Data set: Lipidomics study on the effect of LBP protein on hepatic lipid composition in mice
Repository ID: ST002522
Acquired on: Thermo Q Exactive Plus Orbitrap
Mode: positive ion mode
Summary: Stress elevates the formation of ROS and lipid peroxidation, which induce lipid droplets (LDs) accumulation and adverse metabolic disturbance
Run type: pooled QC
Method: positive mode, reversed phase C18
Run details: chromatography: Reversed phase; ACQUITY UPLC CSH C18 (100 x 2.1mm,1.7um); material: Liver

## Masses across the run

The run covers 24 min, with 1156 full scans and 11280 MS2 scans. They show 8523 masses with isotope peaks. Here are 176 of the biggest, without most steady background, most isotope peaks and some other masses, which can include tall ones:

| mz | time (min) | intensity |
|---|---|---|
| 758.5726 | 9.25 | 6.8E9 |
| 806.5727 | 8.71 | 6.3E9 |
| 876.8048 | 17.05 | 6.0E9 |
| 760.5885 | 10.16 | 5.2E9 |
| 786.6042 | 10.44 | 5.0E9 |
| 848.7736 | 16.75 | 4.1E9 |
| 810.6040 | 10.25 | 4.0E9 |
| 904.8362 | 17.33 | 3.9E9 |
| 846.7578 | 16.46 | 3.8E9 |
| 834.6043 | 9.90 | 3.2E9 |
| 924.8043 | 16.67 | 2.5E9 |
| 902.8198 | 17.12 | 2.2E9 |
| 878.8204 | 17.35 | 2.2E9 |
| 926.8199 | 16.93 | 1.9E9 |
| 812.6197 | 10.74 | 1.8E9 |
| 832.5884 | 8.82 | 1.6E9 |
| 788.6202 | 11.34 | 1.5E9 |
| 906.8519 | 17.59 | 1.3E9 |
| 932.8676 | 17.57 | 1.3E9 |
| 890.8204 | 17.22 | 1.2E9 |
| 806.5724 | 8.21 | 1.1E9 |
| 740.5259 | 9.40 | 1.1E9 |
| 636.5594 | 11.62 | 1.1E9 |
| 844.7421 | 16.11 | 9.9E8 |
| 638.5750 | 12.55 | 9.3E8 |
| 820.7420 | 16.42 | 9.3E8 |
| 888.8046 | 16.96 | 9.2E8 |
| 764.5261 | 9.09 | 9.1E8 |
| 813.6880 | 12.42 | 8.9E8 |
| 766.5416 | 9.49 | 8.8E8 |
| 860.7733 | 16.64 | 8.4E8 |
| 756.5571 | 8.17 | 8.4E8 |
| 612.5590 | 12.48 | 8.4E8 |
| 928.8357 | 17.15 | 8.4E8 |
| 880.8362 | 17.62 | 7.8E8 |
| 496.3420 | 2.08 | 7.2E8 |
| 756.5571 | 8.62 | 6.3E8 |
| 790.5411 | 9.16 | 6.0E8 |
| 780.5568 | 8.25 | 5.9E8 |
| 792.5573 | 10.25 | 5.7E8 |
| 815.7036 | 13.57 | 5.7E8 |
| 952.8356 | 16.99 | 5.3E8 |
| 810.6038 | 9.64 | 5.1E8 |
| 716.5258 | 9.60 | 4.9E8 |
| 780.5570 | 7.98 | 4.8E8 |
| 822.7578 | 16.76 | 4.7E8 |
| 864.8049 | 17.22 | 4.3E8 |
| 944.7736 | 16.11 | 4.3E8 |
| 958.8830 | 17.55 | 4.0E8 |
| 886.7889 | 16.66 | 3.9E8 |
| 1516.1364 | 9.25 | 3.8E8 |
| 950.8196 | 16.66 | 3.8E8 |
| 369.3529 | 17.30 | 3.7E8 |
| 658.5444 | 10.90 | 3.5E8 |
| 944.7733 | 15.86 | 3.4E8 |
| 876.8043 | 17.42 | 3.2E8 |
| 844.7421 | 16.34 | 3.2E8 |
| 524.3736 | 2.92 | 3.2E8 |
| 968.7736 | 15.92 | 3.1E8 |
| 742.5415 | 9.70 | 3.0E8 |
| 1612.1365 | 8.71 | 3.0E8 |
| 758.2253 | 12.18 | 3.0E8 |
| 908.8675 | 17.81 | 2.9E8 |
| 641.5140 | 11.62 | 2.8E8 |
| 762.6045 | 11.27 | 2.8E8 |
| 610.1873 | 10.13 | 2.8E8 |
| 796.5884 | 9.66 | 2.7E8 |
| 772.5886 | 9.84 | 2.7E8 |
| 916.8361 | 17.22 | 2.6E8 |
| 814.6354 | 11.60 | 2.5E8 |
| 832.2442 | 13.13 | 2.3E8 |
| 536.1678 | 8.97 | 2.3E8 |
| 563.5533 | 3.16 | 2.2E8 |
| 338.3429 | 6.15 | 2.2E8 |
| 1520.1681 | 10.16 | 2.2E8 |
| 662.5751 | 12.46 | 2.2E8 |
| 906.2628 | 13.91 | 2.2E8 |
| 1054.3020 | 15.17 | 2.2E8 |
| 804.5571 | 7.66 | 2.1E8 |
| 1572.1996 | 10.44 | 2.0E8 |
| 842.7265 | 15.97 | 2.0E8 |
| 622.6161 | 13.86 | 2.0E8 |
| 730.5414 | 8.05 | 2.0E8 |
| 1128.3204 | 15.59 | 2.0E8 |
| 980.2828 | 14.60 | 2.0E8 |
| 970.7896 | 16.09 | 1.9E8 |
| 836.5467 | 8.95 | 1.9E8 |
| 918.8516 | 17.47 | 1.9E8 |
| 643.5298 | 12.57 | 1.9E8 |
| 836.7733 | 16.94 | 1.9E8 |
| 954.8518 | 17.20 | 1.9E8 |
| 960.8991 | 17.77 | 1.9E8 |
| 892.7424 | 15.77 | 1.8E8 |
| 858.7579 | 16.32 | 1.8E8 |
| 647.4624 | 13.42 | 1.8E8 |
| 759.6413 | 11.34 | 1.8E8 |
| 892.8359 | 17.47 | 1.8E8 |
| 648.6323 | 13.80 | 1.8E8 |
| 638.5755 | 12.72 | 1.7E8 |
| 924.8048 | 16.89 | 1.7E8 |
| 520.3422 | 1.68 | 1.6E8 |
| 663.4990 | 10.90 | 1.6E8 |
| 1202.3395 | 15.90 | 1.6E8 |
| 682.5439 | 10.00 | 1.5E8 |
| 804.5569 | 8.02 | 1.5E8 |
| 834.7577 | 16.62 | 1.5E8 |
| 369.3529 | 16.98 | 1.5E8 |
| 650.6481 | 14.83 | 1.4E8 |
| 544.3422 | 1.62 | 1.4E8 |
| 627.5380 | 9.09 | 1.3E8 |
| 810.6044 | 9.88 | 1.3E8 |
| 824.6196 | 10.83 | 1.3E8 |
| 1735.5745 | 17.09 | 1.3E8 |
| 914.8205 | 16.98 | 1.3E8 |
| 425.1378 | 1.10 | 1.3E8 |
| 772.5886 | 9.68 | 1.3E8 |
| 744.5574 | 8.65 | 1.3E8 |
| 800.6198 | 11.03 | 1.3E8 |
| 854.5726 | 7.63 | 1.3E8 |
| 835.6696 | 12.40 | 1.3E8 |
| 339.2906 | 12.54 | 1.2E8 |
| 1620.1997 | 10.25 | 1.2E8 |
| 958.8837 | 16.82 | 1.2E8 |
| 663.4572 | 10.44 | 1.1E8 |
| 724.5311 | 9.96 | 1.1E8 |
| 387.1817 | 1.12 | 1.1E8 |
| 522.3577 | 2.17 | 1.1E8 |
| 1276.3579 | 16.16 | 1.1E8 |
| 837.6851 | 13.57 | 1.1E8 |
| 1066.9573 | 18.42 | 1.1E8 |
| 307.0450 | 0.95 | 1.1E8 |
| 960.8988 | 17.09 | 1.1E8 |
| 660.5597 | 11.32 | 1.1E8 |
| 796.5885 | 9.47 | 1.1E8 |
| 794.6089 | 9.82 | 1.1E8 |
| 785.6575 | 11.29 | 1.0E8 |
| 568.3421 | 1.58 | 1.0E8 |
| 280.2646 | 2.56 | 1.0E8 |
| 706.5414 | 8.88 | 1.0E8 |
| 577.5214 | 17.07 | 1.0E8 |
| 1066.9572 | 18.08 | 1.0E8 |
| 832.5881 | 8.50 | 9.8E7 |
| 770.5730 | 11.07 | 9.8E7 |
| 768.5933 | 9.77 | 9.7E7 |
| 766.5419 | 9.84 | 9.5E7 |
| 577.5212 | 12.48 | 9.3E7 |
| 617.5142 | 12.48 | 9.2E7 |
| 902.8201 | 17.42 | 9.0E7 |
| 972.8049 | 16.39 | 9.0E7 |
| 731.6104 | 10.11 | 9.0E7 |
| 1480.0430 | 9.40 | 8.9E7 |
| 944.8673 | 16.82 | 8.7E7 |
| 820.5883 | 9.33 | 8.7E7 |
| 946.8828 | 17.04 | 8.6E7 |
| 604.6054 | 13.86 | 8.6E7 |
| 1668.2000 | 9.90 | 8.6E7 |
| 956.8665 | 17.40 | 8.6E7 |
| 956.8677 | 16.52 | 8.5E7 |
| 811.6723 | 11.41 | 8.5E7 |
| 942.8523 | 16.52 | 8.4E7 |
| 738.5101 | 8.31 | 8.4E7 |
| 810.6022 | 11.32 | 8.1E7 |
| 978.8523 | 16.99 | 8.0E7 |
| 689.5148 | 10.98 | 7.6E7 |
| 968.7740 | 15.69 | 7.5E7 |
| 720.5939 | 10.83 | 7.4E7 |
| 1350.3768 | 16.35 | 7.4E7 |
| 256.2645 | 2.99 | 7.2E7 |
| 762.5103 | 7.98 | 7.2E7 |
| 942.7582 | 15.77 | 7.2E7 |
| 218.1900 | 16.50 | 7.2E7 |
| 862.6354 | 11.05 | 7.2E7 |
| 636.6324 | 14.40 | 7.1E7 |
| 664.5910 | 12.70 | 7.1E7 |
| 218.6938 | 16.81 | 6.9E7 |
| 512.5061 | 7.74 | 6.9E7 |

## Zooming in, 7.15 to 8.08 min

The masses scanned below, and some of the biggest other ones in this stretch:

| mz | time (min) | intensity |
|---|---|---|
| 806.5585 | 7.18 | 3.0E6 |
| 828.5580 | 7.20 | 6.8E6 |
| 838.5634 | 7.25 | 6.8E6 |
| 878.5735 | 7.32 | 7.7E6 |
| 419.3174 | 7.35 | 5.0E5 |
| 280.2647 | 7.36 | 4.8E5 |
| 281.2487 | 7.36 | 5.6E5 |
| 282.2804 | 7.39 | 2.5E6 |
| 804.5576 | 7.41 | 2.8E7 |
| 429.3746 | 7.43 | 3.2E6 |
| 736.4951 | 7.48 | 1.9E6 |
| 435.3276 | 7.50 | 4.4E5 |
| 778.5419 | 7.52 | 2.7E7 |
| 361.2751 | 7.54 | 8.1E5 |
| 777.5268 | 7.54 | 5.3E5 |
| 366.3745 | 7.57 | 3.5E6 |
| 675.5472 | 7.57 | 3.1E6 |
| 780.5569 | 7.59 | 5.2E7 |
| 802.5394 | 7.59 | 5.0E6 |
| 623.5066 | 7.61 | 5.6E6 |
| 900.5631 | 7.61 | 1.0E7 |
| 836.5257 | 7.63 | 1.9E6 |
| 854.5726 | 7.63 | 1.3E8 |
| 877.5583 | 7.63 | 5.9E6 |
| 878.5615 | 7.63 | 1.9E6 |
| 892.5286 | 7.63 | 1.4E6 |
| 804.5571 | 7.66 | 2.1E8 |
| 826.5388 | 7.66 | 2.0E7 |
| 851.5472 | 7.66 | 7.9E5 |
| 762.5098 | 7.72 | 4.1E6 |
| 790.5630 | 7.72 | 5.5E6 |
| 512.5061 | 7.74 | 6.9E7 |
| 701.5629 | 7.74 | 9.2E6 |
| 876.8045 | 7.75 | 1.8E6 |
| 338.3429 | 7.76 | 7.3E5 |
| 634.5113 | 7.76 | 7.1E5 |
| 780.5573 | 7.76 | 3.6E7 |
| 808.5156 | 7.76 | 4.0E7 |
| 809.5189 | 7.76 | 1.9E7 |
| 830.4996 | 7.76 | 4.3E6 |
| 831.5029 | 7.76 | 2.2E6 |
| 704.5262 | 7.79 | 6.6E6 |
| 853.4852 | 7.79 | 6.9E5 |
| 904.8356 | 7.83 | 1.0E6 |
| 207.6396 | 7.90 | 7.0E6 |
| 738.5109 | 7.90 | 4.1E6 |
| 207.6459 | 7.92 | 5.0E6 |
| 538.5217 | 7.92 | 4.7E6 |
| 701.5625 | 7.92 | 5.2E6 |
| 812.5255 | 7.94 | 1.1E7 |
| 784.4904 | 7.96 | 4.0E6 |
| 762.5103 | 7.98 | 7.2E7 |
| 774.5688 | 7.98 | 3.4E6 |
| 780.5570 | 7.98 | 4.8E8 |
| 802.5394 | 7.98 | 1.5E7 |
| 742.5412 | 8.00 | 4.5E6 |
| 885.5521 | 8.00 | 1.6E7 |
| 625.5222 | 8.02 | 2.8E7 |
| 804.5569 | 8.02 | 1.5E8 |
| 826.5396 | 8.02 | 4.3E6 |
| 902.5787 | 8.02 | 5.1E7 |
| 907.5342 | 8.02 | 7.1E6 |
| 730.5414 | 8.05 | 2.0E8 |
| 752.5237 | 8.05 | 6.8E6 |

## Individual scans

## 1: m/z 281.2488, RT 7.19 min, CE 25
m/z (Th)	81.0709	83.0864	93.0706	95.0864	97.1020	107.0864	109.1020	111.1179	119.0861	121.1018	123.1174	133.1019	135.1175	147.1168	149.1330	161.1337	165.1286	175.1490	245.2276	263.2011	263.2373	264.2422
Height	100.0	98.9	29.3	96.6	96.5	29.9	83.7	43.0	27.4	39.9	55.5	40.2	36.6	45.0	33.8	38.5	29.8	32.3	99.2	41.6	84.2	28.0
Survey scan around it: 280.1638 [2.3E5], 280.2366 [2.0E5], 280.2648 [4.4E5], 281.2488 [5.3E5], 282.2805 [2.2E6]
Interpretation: Ion formula C18H33O2+; adduct and structure open. This scan alone may not settle the call.
Annotated peaks: 245.2276 C18H29+ loss of 2 H2O; 165.1286 C11H17O+ loss of C7H16O; 149.1330 C11H17+ loss of C7H16O2; 135.1175 C10H15+ loss of C8H18O2; 133.1019 C10H13+; 123.1174 C9H15+ loss of C9H18O2; 119.0861 C9H11+; 111.1179 C8H15+ loss of C10H18O2; 109.1020 C8H13+ loss of C10H20O2; 107.0864 C8H11+ loss of C10H22O2; 97.1020 C7H13+ loss of C11H20O2; 95.0864 C7H11+ loss of C11H22O2; 93.0706 C7H9+ loss of C11H24O2; 83.0864 C6H11+ loss of C12H22O2; 81.0709 C6H9+

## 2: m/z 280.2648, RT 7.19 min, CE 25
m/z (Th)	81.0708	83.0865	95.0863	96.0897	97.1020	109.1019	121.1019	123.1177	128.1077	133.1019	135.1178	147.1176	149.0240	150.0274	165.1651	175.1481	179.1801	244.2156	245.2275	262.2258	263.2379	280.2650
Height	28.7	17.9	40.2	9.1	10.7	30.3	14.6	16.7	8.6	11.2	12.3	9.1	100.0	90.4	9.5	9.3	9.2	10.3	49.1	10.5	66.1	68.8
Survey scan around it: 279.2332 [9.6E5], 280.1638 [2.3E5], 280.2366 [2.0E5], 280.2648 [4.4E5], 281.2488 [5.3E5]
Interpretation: Ion formula C18H34NO+; adduct and structure open. The spectrum may be mixed.

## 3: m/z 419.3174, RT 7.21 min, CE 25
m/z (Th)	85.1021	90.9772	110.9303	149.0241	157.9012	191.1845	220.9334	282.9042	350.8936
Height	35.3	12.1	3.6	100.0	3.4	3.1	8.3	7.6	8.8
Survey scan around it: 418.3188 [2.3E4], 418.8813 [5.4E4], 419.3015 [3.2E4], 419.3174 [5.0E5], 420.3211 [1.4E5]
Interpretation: Likely Diisononyl phthalate, CC(C)CCCCCCOC(=O)c1ccccc1C(=O)OCCCCCCC(C)C or a close isomer (C26H42O4, [M+H]+).
Chance of each structure for C26H42O4 [M+H]+: Diisononyl phthalate, CC(C)CCCCCCOC(=O)c1ccccc1C(=O)OCCCCCCC(C)C, p=39%; Bis(3,5,5-trimethylhexyl) phthalate, CC(CCOC(=O)c1ccccc1C(=O)OCCC(C)CC(C)(C)C)CC(C)(C)C, p=4%; something else, p=57%
Annotated peaks: 149.0241 C8H5O3+; 85.1021 C6H13+

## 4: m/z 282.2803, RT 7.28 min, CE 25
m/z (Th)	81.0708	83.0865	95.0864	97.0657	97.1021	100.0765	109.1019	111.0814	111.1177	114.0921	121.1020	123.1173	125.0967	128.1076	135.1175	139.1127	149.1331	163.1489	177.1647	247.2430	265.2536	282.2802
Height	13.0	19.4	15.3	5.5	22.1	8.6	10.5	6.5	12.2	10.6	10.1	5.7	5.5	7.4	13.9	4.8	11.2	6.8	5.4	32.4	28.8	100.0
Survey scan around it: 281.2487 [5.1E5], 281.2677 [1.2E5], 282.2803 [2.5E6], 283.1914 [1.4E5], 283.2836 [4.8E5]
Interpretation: Ion formula C18H36NO+; adduct and structure open.
Annotated peaks: 282.2802 precursor; 149.1331 C11H17+; 139.1127 C9H15O+ loss of C9H21N; 135.1175 C10H15+; 128.1076 C7H14NO+ loss of C11H22; 125.0967 C8H13O+ loss of C10H23N; 123.1173 C9H15+ loss of C9H21NO; 114.0921 C6H12NO+ loss of C12H24; 111.1177 C8H15+ loss of C10H21NO; 111.0814 C7H11O+ loss of C11H25N; 109.1019 C8H13+ loss of C10H23NO; 100.0765 C5H10NO+ loss of C13H26; 97.1021 C7H13+ loss of C11H23NO; 97.0657 C6H9O+ loss of C12H27N; 95.0864 C7H11+ loss of C11H25NO; 83.0865 C6H11+ loss of C12H25NO; 81.0708 C6H9+

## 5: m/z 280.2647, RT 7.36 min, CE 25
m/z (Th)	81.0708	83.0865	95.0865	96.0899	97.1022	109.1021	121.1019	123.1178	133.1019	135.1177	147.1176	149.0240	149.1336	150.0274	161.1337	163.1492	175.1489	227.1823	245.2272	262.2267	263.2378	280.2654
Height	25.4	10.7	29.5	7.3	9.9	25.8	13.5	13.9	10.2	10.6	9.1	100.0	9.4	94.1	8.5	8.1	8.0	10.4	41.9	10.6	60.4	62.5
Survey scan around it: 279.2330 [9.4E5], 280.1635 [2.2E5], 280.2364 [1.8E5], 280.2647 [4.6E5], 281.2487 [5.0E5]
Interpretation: Ion formula C18H34NO+; adduct and structure open. The spectrum may be mixed.

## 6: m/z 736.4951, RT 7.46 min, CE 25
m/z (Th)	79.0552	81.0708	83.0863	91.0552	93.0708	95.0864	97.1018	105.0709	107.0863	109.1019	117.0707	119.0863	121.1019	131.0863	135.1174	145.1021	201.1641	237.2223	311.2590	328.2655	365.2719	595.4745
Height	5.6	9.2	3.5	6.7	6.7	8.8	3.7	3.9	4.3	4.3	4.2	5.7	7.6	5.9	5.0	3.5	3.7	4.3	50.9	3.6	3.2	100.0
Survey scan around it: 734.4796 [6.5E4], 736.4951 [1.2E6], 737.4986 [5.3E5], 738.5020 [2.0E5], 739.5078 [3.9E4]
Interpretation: Fragments are those of a phosphatidylethanolamine. Mass fits PE 36:6, C41H70NO8P, as [M+H]+.
Annotated peaks: 237.2223 C16H29O+; 135.1174 C10H15+; 131.0863 C10H11+; 119.0863 C9H11+; 117.0707 C9H9+; 109.1019 C8H13+; 107.0863 C8H11+; 95.0864 C7H11+; 93.0708 C7H9+; 91.0552 C7H7+; 81.0708 C6H9+; 79.0552 C6H7+

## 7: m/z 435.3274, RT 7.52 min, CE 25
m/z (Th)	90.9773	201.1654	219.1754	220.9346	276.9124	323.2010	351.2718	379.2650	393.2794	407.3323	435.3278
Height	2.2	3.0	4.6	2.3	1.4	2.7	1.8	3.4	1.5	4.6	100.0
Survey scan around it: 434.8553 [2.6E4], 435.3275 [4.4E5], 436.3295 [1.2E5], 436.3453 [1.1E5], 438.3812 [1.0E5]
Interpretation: Best ion formula, uncertain: C30H43O2+.

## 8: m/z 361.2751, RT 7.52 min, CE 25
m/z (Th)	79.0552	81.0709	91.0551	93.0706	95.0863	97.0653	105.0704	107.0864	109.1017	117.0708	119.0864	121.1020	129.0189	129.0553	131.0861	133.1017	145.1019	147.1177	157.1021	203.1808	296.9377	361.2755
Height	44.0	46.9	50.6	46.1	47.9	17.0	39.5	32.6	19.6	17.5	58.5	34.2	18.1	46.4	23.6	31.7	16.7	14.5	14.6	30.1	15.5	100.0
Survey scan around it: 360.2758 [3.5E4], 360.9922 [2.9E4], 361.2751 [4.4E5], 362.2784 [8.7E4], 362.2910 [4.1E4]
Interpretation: C23H37O3+; most likely C23H36O3 as [M+H]+. No structure assigned. Class: Fatty Acyls.
Chance of each structure for C23H36O3 [M+H]+: O-Arachidonoyl Glycidol, CCCCCC=CCC=CCC=CCC=CCCCC(=O)OCC1CO1, p=17%; something else, p=83%
Annotated peaks: 361.2755 precursor; 203.1808 C15H23+ loss of C8H14O3; 157.1021 C12H13+; 147.1177 C11H15+; 145.1019 C11H13+; 133.1017 C10H13+; 131.0861 C10H11+; 129.0553 C6H9O3+; 119.0864 C9H11+; 117.0708 C9H9+; 109.1017 C8H13+; 107.0864 C8H11+; 105.0704 C8H9+; 97.0653 C6H9O+; 95.0863 C7H11+; 93.0706 C7H9+; 91.0551 C7H7+; 81.0709 C6H9+; 79.0552 C6H7+

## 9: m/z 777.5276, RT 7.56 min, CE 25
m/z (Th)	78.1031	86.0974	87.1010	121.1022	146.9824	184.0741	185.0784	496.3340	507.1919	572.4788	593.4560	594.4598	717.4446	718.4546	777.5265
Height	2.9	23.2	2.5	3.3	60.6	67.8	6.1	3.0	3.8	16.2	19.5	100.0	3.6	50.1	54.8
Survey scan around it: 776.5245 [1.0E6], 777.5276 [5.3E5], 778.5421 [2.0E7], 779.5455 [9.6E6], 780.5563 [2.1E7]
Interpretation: Probably PC 34:4, C42H76NO8P, as [M+Na]+. The selected precursor is its M+1 isotope peak.

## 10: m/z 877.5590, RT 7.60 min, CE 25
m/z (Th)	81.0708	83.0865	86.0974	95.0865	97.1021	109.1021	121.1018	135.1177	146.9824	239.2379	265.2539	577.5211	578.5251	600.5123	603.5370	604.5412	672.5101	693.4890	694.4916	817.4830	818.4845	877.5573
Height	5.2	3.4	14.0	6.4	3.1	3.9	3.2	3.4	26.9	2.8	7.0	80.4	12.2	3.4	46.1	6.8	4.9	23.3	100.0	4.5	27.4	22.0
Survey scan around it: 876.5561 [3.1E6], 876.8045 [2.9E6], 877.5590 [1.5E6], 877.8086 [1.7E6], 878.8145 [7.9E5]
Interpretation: Probably PC 42:10, C50H80NO8P, as [M+Na]+. The selected precursor is its M+1 isotope peak. The spectrum may be mixed.

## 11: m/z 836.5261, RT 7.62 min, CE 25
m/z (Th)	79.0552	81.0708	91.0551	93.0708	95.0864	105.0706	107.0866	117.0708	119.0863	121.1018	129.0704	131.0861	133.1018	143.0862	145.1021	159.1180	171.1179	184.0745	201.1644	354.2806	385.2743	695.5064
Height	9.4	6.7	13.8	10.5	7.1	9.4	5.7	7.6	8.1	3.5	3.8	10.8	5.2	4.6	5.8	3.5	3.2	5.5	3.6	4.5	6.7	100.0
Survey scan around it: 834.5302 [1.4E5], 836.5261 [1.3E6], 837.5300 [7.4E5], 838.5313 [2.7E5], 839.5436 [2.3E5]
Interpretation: Ion formula C49H75NO8P+; adduct and structure open.

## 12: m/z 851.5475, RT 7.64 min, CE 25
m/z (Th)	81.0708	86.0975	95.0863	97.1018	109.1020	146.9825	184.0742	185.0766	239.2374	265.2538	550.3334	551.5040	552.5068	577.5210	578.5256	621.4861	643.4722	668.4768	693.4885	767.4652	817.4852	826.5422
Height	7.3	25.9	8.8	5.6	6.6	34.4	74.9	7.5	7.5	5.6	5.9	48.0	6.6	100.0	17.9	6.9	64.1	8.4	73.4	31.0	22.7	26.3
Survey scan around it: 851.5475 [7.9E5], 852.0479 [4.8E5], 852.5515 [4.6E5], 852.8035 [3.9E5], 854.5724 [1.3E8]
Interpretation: Fragments with one fitting formula: 109.1020 C8H13+, 97.1018 C7H13+, 95.0863 C7H11+, 86.0975 C5H12N+, 81.0708 C6H9+.

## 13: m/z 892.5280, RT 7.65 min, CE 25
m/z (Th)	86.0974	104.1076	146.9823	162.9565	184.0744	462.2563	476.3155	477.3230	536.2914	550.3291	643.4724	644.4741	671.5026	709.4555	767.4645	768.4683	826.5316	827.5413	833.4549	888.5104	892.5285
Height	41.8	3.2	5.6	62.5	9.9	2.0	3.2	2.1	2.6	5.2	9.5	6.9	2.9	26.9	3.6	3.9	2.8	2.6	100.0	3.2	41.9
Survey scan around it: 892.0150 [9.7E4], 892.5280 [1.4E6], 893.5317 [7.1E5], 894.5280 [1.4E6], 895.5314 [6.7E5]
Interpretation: Best ion formula, uncertain: C50H80KNO8P+. Class: Glycerophospholipids. This ion alone may not settle the call.
Annotated peaks: 892.5285 precursor; 644.4741 C42H62NO4+; 643.4724 C36H68O7P+; 162.9565 C2H5KO4P+; 86.0974 C5H12N+

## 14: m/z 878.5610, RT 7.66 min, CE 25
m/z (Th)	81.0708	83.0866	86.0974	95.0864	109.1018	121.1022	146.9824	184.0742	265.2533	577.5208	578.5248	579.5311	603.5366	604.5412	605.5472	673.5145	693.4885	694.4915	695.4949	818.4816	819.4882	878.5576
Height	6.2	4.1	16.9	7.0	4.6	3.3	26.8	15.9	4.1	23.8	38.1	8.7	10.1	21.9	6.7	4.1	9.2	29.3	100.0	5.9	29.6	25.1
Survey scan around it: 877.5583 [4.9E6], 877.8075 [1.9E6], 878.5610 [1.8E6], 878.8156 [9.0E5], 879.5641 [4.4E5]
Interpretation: Mass differences fit C3H9N to 819.4882. Fragments with one fitting formula: 95.0864 C7H11+, 86.0974 C5H12N+, 81.0708 C6H9+.

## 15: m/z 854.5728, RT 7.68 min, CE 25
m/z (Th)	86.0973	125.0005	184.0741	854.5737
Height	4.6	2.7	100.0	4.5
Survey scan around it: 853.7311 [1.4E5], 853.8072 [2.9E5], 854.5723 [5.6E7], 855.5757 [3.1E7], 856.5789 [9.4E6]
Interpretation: Lipid PC 42:10 (C50H80NO8P, [M+H]+); chains and positions are not fixed.
Annotated peaks: 854.5737 precursor; 184.0741 C5H15NO4P+; 86.0973 C5H12N+

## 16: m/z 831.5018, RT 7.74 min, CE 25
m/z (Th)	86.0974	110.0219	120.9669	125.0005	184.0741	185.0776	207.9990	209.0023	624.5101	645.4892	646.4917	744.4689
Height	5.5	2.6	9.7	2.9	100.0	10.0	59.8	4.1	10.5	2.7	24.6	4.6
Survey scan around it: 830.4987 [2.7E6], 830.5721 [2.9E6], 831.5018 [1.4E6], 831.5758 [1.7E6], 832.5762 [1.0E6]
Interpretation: Ion formula C44H74NNaO10P+; adduct and structure open. Class: Glycerophospholipids. The selected precursor is its M+1 isotope peak. The spectrum may be mixed.

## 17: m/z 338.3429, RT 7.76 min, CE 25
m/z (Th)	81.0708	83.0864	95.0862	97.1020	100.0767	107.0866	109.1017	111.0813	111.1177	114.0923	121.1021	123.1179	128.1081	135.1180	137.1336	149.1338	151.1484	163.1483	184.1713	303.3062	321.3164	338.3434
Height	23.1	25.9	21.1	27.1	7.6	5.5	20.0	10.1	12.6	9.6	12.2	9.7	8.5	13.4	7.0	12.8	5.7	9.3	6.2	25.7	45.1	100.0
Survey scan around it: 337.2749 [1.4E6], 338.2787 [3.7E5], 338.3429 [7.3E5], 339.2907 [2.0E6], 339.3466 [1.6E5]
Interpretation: Ion formula C22H44NO+; adduct and structure open. Class: Fatty Acyls.
Annotated peaks: 338.3434 precursor; 303.3062 C22H39+ loss of H2O + NH3; 184.1713 C11H22NO+ loss of C11H22; 149.1338 C11H17+; 137.1336 C10H17+; 135.1180 C10H15+; 128.1081 C7H14NO+; 123.1179 C9H15+; 114.0923 C6H12NO+; 111.1177 C8H15+; 111.0813 C7H11O+; 109.1017 C8H13+; 107.0866 C8H11+; 100.0767 C5H10NO+; 97.1020 C7H13+; 95.0862 C7H11+; 83.0864 C6H11+; 81.0708 C6H9+

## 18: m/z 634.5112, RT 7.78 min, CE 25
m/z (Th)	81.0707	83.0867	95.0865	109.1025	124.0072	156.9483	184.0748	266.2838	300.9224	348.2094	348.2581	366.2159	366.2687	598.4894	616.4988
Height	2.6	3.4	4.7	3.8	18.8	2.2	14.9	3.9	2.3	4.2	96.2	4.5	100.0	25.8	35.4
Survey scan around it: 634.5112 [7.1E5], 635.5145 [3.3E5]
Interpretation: Best ion formula, uncertain: C35H72NO6S+. Class: Fatty Acyls.
Annotated peaks: 598.4894 C35H68NO4S+ loss of 2 H2O; 348.2581 C18H38NO3S+; 124.0072 C2H6NO3S+; 95.0865 C7H11+

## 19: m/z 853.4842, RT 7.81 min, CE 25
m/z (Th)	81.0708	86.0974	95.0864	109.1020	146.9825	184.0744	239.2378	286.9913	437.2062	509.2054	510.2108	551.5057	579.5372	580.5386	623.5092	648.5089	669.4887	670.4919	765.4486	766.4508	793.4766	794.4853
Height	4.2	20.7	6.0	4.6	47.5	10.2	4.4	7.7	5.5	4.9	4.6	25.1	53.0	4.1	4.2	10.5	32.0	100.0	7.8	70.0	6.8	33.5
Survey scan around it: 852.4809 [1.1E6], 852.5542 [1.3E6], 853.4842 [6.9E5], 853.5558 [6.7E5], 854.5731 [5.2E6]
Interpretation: Fragments with one fitting formula: 95.0864 C7H11+, 86.0974 C5H12N+. The spectrum may be mixed.

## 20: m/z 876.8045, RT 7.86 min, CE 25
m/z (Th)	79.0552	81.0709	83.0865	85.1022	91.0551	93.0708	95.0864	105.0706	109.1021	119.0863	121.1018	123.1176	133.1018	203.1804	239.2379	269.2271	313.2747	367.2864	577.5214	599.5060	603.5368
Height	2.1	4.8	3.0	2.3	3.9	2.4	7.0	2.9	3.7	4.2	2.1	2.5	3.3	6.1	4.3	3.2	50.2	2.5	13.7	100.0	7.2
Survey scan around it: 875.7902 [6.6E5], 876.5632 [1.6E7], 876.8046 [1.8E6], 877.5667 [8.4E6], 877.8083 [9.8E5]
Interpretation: Best ion formula, uncertain: C55H106NO6+. The spectrum may be mixed.

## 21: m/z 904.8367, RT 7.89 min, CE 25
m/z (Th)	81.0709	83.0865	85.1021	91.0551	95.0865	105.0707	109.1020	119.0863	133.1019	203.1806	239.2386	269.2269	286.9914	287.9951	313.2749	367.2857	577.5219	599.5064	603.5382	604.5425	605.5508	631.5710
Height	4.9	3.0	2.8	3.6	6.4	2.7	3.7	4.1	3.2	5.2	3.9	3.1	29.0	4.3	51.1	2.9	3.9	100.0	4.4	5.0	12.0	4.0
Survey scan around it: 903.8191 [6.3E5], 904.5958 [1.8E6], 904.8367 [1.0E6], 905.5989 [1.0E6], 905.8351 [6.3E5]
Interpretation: Best ion formula, uncertain: C57H110NO6+. The spectrum may be mixed.

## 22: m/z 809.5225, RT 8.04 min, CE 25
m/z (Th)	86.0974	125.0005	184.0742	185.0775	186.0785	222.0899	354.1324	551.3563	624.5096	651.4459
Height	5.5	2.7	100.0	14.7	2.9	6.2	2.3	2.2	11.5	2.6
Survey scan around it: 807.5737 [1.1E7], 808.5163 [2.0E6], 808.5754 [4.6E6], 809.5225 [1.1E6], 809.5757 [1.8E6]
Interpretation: Probably PS 38:6, C44H74NO10P, as [M+H]+. The selected precursor is its M+1 isotope peak. The spectrum may be mixed.

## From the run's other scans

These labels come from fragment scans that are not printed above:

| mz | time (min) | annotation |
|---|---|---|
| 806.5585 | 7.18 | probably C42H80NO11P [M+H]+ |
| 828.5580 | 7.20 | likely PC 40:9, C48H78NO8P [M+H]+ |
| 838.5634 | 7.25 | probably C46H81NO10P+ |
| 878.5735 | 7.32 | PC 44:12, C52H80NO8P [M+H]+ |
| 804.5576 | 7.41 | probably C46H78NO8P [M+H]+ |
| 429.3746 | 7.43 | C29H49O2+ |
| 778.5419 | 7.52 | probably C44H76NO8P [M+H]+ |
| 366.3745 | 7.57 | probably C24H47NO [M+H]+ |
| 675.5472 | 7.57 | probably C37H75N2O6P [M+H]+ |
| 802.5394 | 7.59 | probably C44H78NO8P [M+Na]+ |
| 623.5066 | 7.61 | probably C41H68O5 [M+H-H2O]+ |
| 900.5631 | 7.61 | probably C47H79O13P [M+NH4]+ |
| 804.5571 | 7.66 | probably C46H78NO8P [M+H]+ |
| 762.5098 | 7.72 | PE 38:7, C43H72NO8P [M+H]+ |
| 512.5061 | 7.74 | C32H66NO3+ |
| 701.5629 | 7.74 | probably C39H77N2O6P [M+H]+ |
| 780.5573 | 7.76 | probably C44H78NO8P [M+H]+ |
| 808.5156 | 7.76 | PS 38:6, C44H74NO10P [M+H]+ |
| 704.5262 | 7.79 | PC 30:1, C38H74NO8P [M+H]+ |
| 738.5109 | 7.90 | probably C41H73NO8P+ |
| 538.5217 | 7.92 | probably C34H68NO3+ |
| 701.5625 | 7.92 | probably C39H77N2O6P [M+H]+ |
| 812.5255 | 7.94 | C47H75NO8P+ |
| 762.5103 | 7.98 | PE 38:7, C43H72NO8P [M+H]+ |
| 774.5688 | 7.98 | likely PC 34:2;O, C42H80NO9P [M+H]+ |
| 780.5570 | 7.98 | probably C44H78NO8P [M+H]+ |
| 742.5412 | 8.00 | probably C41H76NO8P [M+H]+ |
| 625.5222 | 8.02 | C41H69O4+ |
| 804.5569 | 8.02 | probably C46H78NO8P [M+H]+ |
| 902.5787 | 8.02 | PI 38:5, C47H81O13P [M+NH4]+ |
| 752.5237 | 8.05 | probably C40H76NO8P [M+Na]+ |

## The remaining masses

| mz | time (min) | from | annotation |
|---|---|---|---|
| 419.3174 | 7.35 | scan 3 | likely Diisononyl phthalate or an isomer, C26H42O4 [M+H]+, usually a lab contaminant |
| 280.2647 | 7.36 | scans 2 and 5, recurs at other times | probably C18H34NO+ (the spectrum may be mixed) (perhaps background, or a peak's tail) |
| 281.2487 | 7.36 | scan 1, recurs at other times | probably C18H33O2+ (perhaps background, or a peak's tail) |
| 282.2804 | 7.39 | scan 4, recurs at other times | C18H36NO+ (perhaps background, or a peak's tail) |
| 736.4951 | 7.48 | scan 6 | PE 36:6, C41H70NO8P [M+H]+ |
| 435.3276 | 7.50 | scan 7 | tentatively C30H43O2+ |
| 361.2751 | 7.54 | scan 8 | probably C23H36O3 [M+H]+ |
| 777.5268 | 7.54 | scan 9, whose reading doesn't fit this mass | unknown |
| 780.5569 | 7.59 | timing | probably [M+H]+ of the molecule that gives 802.5394 (C44H78NO8P) |
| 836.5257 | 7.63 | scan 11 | probably C49H75NO8P+ |
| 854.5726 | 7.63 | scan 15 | PC 42:10, C50H80NO8P [M+H]+ |
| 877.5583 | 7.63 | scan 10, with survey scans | probably an isotope peak of 876.5550 |
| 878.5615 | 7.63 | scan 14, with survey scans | probably an isotope peak of 876.5550 |
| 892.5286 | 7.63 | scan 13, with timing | probably [M+K]+ of the molecule that gives 854.5726 (PC 42:10) |
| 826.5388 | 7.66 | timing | probably [M+Na]+ of the molecule that gives 804.5571 (C46H78NO8P) |
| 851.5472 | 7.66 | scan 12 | unknown |
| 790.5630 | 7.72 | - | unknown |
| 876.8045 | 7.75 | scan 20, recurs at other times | tentatively C55H106NO6+ (the spectrum may be mixed) (perhaps background, or a peak's tail) |
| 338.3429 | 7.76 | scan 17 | C22H44NO+ |
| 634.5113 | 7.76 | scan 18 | tentatively C35H72NO6S+ |
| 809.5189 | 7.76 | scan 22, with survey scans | probably an isotope peak of 808.5156 |
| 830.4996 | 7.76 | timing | probably [M+Na]+ of the molecule that gives 808.5156 (PS 38:6) |
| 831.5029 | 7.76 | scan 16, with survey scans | probably an isotope peak of 830.4996 |
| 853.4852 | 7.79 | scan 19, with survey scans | probably an isotope peak of 852.4803 |
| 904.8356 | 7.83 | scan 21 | tentatively C57H110NO6+ (the spectrum may be mixed) |
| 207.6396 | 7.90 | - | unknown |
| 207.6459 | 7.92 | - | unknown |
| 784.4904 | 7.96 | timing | probably [M+Na]+ of the molecule that gives 762.5103 (PE 38:7) |
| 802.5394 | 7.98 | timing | probably [M+Na]+ of the molecule that gives 780.5570 (C44H78NO8P) |
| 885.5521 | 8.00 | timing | probably [M+H]+ of the molecule that gives 902.5787 (PI 38:5) |
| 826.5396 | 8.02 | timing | probably [M+Na]+ of the molecule that gives 804.5569 (C46H78NO8P) |
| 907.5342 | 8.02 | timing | probably [M+Na]+ of the molecule that gives 902.5787 (PI 38:5) |
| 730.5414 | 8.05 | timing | probably [M+H]+ of the molecule that gives 752.5237 (C40H76NO8P) |

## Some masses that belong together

- At 7.59 min, 2 masses probably come from one molecule, C44H78NO8P: 802.5394 [M+Na]+ and 780.5569 [M+H]+.
- At 7.63 min, 2 masses probably come from one molecule, PC 42:10 (C50H80NO8P): 854.5726 [M+H]+ and 892.5286 [M+K]+.
- At 7.66 min, 2 masses probably come from one molecule, C46H78NO8P: 804.5571 [M+H]+ and 826.5388 [M+Na]+.
- At 7.76 min, 2 masses probably come from one molecule, PS 38:6 (C44H74NO10P): 808.5156 [M+H]+ and 830.4996 [M+Na]+.
- At 7.98 min, 2 masses probably come from one molecule, PE 38:7 (C43H72NO8P): 762.5103 [M+H]+ and 784.4904 [M+Na]+.
- At 7.98 min, 2 masses probably come from one molecule, C44H78NO8P: 780.5570 [M+H]+ and 802.5394 [M+Na]+.
- At 8.02 min, 3 masses probably come from one molecule, PI 38:5 (C47H81O13P): 902.5787 [M+NH4]+, 885.5521 [M+H]+ and 907.5342 [M+Na]+.
- At 8.02 min, 2 masses probably come from one molecule, C46H78NO8P: 804.5569 [M+H]+ and 826.5396 [M+Na]+.
- At 8.05 min, 2 masses probably come from one molecule, C40H76NO8P: 752.5237 [M+Na]+ and 730.5414 [M+H]+.